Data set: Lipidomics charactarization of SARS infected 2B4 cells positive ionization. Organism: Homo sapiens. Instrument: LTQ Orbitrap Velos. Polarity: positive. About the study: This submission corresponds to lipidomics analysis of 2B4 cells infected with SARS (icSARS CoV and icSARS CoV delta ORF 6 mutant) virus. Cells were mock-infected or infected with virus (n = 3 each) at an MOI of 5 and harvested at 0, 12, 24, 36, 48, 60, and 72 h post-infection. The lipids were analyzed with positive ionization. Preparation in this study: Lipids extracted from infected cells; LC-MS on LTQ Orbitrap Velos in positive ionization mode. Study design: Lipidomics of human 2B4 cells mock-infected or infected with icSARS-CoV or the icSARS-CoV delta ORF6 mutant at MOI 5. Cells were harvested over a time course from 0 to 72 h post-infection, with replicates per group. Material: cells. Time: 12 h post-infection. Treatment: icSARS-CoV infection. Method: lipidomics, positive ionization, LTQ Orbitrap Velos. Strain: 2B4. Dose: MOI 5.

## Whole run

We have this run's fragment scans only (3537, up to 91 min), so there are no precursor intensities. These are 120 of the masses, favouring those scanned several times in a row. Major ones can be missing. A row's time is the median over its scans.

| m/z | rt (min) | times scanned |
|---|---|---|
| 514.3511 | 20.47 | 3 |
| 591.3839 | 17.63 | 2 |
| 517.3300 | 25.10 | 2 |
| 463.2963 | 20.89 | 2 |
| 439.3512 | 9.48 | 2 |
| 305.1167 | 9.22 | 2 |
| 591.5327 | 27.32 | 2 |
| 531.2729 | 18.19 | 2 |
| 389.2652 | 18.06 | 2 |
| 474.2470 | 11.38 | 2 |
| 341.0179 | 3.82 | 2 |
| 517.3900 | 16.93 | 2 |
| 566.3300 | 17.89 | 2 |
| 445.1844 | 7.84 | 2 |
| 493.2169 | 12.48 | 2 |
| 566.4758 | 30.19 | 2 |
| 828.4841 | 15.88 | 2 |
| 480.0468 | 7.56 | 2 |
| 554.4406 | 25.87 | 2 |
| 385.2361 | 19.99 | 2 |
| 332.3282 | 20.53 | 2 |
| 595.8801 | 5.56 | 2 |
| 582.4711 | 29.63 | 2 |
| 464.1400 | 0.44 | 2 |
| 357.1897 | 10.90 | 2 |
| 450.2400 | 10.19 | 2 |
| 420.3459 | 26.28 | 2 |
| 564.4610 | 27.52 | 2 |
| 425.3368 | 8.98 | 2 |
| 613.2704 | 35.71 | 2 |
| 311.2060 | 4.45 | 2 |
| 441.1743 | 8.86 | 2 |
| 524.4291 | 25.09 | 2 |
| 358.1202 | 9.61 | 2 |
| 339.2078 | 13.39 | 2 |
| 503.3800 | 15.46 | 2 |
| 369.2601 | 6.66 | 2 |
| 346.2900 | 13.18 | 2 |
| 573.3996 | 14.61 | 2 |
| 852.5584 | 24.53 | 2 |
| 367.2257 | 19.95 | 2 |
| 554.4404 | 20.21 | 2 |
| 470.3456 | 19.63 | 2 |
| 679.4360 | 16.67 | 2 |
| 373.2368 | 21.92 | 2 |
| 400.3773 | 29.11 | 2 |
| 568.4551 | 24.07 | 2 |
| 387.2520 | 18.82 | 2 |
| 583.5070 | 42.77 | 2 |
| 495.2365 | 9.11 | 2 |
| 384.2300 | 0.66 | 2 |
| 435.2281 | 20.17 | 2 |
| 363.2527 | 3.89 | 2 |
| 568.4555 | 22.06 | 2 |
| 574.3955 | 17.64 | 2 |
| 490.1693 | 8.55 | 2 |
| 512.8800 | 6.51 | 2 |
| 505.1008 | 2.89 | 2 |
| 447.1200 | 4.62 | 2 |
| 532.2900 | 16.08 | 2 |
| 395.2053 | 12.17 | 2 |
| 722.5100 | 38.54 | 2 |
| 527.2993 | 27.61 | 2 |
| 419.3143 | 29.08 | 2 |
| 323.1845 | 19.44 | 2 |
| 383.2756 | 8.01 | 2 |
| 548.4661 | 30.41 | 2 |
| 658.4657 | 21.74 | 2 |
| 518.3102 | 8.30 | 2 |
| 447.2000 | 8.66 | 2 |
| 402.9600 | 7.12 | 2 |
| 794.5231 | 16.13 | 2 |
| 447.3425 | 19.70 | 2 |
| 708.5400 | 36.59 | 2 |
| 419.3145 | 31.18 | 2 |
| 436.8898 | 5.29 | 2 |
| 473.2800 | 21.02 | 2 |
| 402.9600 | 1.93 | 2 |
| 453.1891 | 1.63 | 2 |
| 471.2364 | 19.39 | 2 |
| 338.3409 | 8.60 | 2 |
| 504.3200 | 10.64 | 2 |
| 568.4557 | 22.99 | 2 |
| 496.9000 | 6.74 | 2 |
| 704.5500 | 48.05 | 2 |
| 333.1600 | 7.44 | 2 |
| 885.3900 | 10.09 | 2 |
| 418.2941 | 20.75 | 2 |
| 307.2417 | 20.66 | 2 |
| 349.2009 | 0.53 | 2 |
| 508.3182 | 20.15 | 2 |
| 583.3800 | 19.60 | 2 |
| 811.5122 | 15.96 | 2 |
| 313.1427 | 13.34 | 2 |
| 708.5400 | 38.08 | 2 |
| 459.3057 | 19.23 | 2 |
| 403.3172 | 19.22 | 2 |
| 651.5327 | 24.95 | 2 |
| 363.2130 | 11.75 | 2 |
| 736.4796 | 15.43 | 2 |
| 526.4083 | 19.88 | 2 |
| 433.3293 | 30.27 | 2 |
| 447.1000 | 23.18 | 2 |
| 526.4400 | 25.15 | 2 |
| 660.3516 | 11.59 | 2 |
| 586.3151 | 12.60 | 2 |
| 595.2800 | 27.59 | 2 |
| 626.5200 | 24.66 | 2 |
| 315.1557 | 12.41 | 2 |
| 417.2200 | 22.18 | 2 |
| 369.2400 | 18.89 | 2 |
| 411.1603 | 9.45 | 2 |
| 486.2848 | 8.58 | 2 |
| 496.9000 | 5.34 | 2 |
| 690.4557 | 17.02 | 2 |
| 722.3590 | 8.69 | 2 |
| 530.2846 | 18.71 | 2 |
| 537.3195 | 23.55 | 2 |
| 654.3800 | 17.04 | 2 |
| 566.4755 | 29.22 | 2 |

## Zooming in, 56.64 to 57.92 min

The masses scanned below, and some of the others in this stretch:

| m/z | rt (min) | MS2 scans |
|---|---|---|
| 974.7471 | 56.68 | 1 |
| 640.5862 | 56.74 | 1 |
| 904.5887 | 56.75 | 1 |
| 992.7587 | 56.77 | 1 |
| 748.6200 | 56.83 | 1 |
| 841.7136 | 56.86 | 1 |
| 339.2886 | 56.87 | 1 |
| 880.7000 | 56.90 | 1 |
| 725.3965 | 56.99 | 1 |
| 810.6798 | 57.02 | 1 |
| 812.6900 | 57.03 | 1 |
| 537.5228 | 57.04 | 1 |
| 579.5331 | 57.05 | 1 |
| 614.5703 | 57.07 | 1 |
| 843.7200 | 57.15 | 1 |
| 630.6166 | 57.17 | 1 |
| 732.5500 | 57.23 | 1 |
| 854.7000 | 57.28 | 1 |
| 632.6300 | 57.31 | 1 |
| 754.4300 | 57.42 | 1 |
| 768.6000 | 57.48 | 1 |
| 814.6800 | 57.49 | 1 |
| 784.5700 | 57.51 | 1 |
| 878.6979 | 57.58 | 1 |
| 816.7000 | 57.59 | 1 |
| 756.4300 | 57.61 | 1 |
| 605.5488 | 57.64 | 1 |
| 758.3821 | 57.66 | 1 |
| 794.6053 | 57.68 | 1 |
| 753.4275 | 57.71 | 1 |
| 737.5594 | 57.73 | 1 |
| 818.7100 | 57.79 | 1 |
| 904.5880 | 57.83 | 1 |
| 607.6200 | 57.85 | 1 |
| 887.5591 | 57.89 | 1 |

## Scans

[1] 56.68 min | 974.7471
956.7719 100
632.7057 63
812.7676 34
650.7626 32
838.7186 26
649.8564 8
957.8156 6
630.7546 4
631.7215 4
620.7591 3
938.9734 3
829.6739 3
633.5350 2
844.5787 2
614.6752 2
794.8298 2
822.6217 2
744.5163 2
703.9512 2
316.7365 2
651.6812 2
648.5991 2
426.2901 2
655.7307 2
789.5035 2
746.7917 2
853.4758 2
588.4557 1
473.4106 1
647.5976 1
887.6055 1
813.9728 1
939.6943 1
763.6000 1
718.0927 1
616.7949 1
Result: Tentative composition C54H104NO13+. This scan alone may not settle the call.

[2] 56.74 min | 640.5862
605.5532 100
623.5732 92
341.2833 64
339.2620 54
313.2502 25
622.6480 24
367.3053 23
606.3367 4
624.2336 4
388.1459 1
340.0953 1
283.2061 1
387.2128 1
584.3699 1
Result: Tentative composition C39H78NO5+. Likely class: Glycerolipids.
Peaks:
m/z 313.2502 C22H33O+
m/z 341.2833 C24H37O+
m/z 605.5532 C39H73O4+ (loss of H2O + NH3)

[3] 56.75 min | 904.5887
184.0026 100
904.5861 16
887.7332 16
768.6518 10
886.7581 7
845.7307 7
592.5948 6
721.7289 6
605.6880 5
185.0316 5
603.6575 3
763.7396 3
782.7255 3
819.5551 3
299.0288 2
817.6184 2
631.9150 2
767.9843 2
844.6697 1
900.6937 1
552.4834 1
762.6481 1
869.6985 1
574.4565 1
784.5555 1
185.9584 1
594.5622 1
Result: Tentative composition C47H87NO13P+.

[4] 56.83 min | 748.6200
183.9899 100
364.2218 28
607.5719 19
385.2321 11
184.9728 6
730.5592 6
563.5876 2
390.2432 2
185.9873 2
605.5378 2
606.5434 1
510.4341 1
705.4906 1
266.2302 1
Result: Tentative composition C42H87NO7P+. This scan alone may not settle the call. Some main peaks are unassigned, so the spectrum may be mixed.

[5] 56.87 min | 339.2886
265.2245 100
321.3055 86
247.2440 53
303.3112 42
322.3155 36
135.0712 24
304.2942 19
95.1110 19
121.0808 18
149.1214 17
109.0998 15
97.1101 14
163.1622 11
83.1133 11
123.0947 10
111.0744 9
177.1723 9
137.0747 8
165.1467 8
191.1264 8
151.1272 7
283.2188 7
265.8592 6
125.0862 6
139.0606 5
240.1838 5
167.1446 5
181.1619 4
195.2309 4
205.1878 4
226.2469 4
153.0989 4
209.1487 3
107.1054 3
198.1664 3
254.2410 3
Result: Tentative composition C21H39O3+. Some main peaks are unassigned, so the spectrum may be mixed.

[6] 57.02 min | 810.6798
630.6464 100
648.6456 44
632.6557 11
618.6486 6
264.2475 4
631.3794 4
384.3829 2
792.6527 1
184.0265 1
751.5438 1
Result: Tentative composition C48H92NO8+. This scan alone may not settle the call.

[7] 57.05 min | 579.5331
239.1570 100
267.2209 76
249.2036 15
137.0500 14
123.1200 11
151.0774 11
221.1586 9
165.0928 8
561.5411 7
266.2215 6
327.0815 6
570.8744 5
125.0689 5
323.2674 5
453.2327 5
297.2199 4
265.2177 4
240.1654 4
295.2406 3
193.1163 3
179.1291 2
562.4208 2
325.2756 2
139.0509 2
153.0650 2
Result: The ion is C37H71O4+. This scan alone may not settle the call.

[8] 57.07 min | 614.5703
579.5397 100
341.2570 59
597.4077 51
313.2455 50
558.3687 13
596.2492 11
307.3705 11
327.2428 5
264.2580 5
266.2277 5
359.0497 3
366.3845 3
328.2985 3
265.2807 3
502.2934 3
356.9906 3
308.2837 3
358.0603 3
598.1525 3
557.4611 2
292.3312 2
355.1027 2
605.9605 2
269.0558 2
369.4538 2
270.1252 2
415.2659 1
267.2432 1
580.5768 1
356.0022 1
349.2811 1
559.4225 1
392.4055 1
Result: Tentative composition C37H76NO5+.

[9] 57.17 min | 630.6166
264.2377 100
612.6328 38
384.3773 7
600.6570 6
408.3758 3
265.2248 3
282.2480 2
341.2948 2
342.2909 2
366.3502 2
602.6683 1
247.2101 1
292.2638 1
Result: Tentative composition C42H80NO2+. This scan alone may not settle the call. Some main peaks are unassigned, so the spectrum may be mixed.

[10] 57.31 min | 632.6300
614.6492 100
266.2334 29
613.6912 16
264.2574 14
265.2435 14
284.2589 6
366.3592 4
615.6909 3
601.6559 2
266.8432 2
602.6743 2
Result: Tentative composition C42H82NO2+. This scan alone may not settle the call. Some main peaks are unassigned, so the spectrum may be mixed.

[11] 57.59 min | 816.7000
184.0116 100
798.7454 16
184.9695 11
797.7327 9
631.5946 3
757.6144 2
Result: Tentative composition C47H96N2O6P+. The selected precursor is its M+1 isotope peak.

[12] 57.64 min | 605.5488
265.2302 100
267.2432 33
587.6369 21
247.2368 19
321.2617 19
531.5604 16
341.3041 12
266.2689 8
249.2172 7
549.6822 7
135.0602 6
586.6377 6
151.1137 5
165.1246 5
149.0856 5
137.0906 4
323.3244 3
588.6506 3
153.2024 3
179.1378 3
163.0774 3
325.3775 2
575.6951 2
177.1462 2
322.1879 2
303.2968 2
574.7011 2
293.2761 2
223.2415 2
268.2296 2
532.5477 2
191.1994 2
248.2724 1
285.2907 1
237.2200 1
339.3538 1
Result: Tentative composition C39H73O4+. Some main peaks are unassigned, so the spectrum may be mixed.

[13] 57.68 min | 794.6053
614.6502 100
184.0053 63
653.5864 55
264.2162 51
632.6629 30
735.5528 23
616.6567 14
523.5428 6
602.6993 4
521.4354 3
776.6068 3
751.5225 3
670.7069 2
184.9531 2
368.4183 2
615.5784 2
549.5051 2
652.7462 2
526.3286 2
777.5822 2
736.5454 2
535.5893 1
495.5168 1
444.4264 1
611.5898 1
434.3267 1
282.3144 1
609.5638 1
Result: Tentative composition C46H85NO7P+. This scan alone may not settle the call. Some main peaks are unassigned, so the spectrum may be mixed.

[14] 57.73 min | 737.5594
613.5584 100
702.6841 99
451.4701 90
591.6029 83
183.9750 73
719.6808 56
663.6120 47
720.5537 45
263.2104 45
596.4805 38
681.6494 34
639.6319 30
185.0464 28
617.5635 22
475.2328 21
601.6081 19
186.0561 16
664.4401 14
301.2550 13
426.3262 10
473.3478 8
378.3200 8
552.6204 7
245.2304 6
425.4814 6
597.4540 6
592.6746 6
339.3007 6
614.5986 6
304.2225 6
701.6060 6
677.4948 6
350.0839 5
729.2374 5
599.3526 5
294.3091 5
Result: Tentative composition C42H78N2O6P+. This scan alone may not settle the call.

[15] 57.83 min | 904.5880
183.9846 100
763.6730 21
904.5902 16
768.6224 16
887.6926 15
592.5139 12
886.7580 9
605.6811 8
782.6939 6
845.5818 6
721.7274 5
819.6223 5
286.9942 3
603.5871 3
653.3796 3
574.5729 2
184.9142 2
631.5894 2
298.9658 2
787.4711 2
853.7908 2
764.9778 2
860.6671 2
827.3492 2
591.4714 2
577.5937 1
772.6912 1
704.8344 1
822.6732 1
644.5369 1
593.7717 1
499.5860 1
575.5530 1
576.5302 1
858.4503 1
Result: A weak lead: PI 38:4, C47H83O13P, [M+NH4]+.
Peaks:
m/z 592.5139 C33H70NO7+
m/z 904.5902 C47H87NO13P+ precursor

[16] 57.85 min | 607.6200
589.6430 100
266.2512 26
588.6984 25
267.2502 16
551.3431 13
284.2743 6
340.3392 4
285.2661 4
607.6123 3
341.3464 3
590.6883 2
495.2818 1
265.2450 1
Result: Tentative composition C40H80NO2+. The selected precursor is its M+1 isotope peak.

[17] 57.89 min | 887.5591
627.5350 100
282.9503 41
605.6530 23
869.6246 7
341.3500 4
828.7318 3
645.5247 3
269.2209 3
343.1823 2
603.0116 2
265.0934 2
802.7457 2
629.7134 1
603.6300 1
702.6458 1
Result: Likely formula C47H83O13P ([M+H]+, ion C47H84O13P+).
Peaks:
m/z 627.5350 C41H71O4+

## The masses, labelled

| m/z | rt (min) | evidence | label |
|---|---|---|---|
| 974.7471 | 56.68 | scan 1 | tentatively C54H104NO13+ |
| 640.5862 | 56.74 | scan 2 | tentatively C39H78NO5+ |
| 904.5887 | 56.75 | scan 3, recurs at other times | tentatively C47H87NO13P+ (perhaps background, or a peak's tail) |
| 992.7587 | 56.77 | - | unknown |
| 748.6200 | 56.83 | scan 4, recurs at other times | tentatively C42H87NO7P+ (the spectrum may be mixed) (perhaps background, or a peak's tail) |
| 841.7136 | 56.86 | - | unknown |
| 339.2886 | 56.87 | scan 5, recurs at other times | tentatively C21H39O3+ (the spectrum may be mixed) (perhaps background, or a peak's tail) |
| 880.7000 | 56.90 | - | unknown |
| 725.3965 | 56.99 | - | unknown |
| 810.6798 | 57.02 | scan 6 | tentatively C48H92NO8+ |
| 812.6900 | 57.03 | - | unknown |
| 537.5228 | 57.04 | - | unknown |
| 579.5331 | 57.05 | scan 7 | probably C37H71O4+ |
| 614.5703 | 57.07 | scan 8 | tentatively C37H76NO5+ |
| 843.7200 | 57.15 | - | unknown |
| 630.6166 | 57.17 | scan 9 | tentatively C42H80NO2+ (the spectrum may be mixed) |
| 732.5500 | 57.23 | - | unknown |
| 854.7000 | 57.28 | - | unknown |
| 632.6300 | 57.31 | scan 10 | tentatively C42H82NO2+ (the spectrum may be mixed) |
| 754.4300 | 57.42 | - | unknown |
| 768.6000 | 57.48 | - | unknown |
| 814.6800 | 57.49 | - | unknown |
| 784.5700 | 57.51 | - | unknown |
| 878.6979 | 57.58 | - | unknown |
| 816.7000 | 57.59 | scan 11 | perhaps an isotope peak of C47H96N2O6P+ |
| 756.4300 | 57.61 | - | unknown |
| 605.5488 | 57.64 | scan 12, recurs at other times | tentatively C39H73O4+ (the spectrum may be mixed) (perhaps background, or a peak's tail) |
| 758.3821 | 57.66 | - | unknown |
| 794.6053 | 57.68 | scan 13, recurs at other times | tentatively C46H85NO7P+ (the spectrum may be mixed) (perhaps background, or a peak's tail) |
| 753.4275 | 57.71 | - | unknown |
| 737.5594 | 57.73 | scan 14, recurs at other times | tentatively C42H78N2O6P+ (perhaps background, or a peak's tail) |
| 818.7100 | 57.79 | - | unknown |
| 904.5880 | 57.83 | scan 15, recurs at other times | tentatively PI 38:4, C47H83O13P [M+NH4]+ (perhaps background, or a peak's tail) |
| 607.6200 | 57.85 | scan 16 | perhaps an isotope peak of C40H80NO2+ |
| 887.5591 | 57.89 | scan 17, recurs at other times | probably C47H83O13P [M+H]+ (perhaps background, or a peak's tail) |